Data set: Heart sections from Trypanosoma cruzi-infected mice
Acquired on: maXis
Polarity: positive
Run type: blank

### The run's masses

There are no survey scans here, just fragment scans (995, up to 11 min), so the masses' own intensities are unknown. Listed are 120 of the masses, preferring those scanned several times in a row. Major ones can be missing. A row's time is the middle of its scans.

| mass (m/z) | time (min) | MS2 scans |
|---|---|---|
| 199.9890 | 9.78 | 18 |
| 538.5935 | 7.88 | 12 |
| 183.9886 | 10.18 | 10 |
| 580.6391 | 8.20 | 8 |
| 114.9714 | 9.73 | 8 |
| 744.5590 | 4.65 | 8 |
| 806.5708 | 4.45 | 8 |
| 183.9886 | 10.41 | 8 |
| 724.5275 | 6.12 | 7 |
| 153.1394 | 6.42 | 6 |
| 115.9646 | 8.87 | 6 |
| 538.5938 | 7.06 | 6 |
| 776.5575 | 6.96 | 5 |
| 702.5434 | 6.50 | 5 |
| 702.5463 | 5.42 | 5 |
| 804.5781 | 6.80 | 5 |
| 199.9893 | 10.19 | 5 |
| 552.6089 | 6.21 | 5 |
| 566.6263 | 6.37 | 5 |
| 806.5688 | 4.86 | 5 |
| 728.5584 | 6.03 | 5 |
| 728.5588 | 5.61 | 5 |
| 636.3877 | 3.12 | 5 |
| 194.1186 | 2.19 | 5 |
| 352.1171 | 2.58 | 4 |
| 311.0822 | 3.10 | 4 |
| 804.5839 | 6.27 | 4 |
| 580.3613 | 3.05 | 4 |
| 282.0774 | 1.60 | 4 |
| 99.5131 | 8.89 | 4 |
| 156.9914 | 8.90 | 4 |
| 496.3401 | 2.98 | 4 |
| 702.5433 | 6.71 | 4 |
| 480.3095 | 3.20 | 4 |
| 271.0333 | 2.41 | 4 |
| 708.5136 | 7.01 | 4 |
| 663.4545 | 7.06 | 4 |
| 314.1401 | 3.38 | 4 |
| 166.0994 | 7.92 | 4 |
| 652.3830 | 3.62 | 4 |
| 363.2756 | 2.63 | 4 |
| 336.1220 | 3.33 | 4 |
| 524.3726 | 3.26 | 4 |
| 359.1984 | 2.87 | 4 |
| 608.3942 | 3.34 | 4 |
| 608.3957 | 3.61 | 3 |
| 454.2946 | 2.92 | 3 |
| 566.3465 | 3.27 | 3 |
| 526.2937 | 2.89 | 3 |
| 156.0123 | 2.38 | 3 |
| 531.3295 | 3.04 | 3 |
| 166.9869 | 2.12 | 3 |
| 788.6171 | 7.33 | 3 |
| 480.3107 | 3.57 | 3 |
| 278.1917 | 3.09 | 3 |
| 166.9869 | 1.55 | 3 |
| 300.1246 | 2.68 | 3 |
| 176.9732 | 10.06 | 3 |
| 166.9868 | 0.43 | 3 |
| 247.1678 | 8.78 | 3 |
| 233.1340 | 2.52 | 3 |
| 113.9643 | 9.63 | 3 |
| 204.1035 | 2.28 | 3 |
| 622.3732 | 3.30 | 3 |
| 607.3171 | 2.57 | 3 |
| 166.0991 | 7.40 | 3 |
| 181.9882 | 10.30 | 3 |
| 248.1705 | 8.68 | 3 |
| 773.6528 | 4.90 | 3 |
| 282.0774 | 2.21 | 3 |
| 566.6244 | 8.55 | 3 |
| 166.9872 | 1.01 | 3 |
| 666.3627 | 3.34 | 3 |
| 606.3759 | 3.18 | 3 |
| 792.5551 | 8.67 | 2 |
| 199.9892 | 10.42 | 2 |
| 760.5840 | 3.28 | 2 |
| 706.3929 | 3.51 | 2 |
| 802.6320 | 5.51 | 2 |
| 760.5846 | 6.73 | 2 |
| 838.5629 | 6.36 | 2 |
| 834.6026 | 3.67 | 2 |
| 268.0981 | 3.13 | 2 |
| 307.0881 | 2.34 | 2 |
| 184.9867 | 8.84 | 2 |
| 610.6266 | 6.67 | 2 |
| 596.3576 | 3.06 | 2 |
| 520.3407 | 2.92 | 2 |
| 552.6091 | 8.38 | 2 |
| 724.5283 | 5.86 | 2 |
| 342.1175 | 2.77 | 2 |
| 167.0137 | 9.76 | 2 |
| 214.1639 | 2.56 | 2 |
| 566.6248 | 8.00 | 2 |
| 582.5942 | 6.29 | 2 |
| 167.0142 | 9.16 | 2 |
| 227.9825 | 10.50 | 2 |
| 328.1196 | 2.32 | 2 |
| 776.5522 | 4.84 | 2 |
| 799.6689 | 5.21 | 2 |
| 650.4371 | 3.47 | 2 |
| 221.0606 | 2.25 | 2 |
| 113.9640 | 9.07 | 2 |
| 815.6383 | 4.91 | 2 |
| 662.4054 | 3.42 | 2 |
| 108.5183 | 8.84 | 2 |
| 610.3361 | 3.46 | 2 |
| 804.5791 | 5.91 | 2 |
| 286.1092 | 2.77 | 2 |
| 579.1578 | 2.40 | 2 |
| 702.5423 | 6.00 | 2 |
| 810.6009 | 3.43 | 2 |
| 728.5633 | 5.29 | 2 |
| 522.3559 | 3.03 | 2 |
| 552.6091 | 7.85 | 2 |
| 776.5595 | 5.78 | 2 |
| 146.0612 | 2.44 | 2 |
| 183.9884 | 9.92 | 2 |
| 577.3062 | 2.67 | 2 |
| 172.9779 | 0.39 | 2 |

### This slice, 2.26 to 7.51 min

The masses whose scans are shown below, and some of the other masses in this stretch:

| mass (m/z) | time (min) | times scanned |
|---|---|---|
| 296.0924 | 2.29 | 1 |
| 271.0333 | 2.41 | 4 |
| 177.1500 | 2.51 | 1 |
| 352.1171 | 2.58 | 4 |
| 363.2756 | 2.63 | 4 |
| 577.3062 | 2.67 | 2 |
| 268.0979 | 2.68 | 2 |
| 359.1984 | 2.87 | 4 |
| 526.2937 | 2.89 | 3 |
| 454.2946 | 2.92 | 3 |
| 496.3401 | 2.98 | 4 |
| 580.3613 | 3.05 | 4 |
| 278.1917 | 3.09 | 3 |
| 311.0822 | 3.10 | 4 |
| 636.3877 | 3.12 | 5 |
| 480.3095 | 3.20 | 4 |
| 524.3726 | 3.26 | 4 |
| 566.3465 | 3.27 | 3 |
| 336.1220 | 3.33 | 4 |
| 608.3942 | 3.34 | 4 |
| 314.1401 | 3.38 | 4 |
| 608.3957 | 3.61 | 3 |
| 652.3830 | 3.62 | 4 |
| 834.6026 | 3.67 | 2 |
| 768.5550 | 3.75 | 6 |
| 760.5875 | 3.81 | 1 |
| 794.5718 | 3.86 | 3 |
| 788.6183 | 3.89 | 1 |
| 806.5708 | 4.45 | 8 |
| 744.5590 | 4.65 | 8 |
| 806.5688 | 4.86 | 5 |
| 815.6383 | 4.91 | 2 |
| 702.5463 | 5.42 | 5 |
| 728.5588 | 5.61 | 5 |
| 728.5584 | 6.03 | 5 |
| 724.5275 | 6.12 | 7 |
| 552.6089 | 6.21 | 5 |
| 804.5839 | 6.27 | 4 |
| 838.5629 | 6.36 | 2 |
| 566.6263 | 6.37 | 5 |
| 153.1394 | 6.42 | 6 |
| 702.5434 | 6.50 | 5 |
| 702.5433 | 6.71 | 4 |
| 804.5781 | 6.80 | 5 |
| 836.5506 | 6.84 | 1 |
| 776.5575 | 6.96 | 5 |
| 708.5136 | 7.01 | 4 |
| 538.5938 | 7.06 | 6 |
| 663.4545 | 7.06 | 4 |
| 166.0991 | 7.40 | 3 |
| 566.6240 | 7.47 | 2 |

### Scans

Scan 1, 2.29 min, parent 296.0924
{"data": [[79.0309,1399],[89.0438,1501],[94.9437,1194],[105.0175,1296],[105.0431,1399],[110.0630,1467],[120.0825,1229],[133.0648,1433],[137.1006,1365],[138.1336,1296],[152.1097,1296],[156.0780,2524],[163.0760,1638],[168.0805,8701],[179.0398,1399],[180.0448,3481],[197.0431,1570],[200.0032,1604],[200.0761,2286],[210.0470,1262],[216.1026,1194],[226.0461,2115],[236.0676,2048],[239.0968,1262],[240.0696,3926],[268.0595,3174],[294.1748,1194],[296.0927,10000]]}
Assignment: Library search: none. Formula: undetermined. Low-mass fragments fit 105.0175 C3H5O4+.

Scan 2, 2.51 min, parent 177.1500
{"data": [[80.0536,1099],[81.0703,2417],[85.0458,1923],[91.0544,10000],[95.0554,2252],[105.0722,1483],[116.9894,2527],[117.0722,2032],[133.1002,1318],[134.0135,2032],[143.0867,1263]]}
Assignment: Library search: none. Formula: undetermined.

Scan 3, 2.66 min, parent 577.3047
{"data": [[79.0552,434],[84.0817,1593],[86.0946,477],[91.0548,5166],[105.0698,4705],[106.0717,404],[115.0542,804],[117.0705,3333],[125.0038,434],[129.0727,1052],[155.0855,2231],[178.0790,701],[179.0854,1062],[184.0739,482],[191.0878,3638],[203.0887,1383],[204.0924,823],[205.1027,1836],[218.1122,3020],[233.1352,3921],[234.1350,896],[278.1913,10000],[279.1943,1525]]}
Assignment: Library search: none. Formula: undetermined. Low-mass fragments fit 117.0705 C9H9+, 91.0548 C7H7+, 84.0817 C5H10N+.

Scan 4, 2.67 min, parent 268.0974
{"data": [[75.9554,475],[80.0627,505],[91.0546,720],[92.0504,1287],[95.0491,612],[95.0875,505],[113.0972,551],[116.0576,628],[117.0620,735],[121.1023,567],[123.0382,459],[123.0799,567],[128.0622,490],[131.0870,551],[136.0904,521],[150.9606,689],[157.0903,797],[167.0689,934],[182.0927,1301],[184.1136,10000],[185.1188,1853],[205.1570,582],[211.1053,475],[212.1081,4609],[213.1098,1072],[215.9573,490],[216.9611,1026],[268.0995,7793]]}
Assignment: Tentative composition C16H14NO3+. Estimated probability 0.66.
Ranked candidates for C16H15NO4 [M+H-H2O]+: Coumarin 343, O=C(O)c1cc2cc3c4c(c2oc1=O)CCCN4CCC3 46% | something else 54%
Assigned peaks: 268.0995 C16H14NO3+ precursor | 212.1081 C14H14NO+ loss of C2O2 | 184.1136 C13H14N+ loss of C3O3 | 131.0870 C10H11+ | 95.0491 C6H7O+ | 92.0504 C6H6N+ | 91.0546 C7H7+

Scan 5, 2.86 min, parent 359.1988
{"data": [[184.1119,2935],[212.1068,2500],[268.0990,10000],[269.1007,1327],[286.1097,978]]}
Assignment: Tentative composition C20H27N2O4+. Much of the strong signal is not assigned to this ion.

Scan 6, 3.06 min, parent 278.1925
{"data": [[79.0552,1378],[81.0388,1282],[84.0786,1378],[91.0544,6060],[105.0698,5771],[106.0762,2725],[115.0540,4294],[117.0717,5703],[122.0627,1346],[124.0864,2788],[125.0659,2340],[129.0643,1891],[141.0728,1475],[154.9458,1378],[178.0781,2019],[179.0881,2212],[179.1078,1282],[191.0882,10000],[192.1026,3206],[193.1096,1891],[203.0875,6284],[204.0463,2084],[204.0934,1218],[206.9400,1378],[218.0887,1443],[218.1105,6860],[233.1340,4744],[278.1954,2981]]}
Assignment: Composition C20H24N+; not identified further. Much of the strong signal is not assigned to this ion.

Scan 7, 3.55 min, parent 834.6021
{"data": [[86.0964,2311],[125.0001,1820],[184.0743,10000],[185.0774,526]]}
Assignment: Level 3: PC 40:6 | C48H84NO8P | [M+H]+.
Assigned peaks: 184.0743 C5H15NO4P+ | 125.0001 C2H6O4P+ | 86.0964 C5H12N+

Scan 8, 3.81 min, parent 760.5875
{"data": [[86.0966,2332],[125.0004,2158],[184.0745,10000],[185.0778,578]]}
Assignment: phosphatidylcholine; PC 34:1; C42H82NO8P; [M+H]+.
Assigned peaks: 125.0004 C2H6O4P+ | 86.0966 C5H12N+

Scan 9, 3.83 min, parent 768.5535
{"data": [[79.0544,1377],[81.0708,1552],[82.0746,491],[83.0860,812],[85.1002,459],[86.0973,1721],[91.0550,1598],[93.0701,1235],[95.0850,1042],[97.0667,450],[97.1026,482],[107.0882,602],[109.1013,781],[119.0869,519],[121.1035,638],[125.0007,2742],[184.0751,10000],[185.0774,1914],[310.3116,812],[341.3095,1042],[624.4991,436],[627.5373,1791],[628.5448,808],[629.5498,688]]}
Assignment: Composition C43H79NO8P+; not identified further. Estimated probability 0.99. Likely class: Glycerophospholipids.
Assigned peaks: 628.5448 C37H75NO4P+ | 627.5373 C41H71O4+ | 310.3116 C20H40NO+ | 125.0007 C2H6O4P+ | 119.0869 C9H11+ | 109.1013 C8H13+ | 97.1026 C7H13+ | 97.0667 C6H9O+ | 95.0850 C7H11+ | 93.0701 C7H9+ | 91.0550 C7H7+ | 86.0973 C5H12N+ | 85.1002 C6H13+ | 83.0860 C6H11+ | 81.0708 C6H9+ | 79.0544 C6H7+

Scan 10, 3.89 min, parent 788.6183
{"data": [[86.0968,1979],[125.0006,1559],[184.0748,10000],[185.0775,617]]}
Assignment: Level 3: PC 36:1 | C44H86NO8P | [M+H]+.
Assigned peaks: 125.0006 C2H6O4P+ | 86.0968 C5H12N+

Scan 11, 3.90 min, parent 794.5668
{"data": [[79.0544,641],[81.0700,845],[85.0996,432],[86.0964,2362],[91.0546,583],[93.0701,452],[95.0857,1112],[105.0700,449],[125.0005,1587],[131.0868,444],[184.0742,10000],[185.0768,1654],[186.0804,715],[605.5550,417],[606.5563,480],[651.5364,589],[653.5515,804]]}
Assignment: Composition C45H81NO8P+; not identified further. Estimated probability 0.99. Likely class: Glycerophospholipids.
Assigned peaks: 653.5515 C43H73O4+ | 605.5550 C39H73O4+ | 184.0742 C5H15NO4P+ | 131.0868 C10H11+ | 125.0005 C2H6O4P+ | 105.0700 C8H9+ | 95.0857 C7H11+ | 93.0701 C7H9+ | 91.0546 C7H7+ | 86.0964 C5H12N+ | 81.0700 C6H9+ | 79.0544 C6H7+

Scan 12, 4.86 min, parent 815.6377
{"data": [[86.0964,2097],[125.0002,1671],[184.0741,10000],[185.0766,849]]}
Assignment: A weak lead: PC 38:2, C46H88NO8P, [M+H]+. What was isolated is the M+1 isotope of that ion. Estimated probability 0.65.

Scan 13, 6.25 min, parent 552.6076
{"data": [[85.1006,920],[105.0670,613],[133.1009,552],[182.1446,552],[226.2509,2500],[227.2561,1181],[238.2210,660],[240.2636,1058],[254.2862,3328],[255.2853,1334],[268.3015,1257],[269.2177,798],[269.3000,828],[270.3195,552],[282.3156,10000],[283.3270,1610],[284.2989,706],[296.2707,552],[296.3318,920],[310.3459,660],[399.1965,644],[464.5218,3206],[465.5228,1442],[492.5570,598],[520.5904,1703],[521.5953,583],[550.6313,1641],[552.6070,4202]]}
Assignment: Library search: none. Ranked ion formulas (unconfirmed): C37H78NO+ 0.50. Low-mass fragments fit 85.1006 C6H13+.

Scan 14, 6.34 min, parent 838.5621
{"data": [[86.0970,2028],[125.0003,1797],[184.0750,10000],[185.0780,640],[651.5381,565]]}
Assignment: Tentative composition C44H82NNaO10P+. Another ion of the same compound would help confirm this. Estimated probability 0.52.
Assigned peaks: 86.0970 C5H12N+

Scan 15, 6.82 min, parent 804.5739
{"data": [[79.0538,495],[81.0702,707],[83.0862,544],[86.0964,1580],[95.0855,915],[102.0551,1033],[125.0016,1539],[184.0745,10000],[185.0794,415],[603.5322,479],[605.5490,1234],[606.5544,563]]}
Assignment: Tentative composition C43H83NO10P+. Estimated probability 0.54.
Ranked candidates for C43H82NO10P [M+H]+: CCCCCCCCC=CCCCCCCCC(=O)OC(COC(=O)CCCCCCCCCCCCCCCCC)COP(=O)(O)OCCNCC(=O)O 15% | something else 85%
Assigned peaks: 125.0016 C2H6O4P+ | 102.0551 C4H8NO2+ | 95.0855 C7H11+ | 86.0964 C5H12N+ | 83.0862 C6H11+ | 81.0702 C6H9+ | 79.0538 C6H7+

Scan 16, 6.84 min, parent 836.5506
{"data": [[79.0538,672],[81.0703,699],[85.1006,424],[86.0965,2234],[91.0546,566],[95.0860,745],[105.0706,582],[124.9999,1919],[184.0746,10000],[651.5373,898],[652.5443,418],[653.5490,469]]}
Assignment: Tentative composition C46H79NO10P+. A better scan would help confirm this. Estimated probability 0.53.
Assigned peaks: 124.9999 C2H6O4P+ | 105.0706 C8H9+ | 95.0860 C7H11+ | 91.0546 C7H7+ | 86.0965 C5H12N+ | 85.1006 C6H13+ | 81.0703 C6H9+ | 79.0538 C6H7+

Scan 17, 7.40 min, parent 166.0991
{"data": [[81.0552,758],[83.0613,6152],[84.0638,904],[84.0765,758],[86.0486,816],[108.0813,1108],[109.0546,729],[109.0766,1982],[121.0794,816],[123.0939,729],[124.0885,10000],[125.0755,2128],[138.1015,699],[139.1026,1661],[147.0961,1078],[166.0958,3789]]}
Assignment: Tentative composition C8H12N3O+. A better scan would help confirm this.

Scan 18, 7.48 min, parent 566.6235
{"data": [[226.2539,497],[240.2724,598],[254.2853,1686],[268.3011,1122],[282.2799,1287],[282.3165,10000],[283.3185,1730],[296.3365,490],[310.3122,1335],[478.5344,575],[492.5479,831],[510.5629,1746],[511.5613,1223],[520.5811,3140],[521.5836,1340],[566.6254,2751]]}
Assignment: Tentative composition C38H80NO+. Estimated probability 0.88.
Assigned peaks: 520.5811 C36H74N+ loss of C2H6O | 510.5629 C34H72NO+ loss of C4H8 | 492.5479 C34H70N+ loss of C4H10O | 478.5344 C33H68N+ loss of C5H12O | 282.3165 C19H40N+ | 268.3011 C18H38N+ | 254.2853 C17H36N+ | 226.2539 C15H32N+

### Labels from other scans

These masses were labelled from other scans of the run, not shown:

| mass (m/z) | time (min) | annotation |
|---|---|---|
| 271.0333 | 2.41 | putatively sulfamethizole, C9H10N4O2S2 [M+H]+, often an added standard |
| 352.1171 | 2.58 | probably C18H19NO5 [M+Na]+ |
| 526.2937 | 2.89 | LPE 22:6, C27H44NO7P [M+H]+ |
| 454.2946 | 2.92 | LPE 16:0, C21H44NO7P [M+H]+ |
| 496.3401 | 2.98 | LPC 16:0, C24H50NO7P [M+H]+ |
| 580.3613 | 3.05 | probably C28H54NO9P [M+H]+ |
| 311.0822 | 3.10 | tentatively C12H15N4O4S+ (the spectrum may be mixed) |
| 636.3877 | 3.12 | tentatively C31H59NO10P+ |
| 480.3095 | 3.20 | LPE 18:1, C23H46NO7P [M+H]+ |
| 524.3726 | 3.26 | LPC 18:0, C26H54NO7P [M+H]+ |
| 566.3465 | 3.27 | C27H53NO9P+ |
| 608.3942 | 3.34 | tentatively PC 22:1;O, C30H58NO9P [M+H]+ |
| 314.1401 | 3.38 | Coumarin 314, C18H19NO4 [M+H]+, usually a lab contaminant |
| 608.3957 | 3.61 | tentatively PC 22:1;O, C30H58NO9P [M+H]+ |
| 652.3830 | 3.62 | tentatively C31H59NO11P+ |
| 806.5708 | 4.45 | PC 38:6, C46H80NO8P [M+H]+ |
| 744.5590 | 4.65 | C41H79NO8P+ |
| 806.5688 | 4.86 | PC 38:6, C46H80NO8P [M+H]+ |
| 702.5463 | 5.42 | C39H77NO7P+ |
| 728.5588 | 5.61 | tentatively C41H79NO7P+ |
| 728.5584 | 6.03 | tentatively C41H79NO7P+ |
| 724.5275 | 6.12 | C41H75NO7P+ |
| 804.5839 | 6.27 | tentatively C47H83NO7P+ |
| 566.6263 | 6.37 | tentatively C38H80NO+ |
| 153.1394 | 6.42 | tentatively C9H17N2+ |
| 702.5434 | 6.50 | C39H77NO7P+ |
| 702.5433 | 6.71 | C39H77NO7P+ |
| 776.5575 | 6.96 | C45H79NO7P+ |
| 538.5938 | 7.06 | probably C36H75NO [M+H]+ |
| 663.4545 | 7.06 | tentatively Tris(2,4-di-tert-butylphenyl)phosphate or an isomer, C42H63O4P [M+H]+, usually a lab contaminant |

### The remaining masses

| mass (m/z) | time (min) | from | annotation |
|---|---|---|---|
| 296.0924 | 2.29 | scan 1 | unlabelled |
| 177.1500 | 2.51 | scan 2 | unlabelled |
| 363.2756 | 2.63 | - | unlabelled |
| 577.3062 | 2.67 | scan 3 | unlabelled |
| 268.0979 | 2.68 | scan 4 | tentatively C16H14NO3+ |
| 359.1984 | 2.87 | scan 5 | tentatively C20H27N2O4+ (the spectrum may be mixed) |
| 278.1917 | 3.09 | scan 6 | probably C20H24N+ (the spectrum may be mixed) |
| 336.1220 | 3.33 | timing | probably [M+Na]+ of the molecule that gives 314.1401 (Coumarin 314), usually a lab contaminant |
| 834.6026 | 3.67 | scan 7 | PC 40:6, C48H84NO8P [M+H]+ |
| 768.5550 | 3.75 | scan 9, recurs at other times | C43H79NO8P+ (perhaps background, or a peak's tail) |
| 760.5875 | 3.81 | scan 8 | PC 34:1, C42H82NO8P [M+H]+ |
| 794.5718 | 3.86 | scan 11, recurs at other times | C45H81NO8P+ (perhaps background, or a peak's tail) |
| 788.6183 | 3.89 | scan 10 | PC 36:1, C44H86NO8P [M+H]+ |
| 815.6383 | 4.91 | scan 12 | perhaps an isotope peak of C46H89NO8P+ |
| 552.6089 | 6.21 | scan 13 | unlabelled |
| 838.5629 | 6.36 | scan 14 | tentatively C44H82NNaO10P+ |
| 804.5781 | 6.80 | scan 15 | tentatively C43H83NO10P+ |
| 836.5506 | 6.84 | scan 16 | tentatively C46H79NO10P+ |
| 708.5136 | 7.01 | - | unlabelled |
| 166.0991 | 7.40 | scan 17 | tentatively C8H12N3O+ |
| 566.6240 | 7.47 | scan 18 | tentatively C38H80NO+ |

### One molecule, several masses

- At 3.38 min, 2 masses probably come from one molecule, Coumarin 314 (C18H19NO4), usually a lab contaminant: 314.1401 [M+H]+ and 336.1220 [M+Na]+.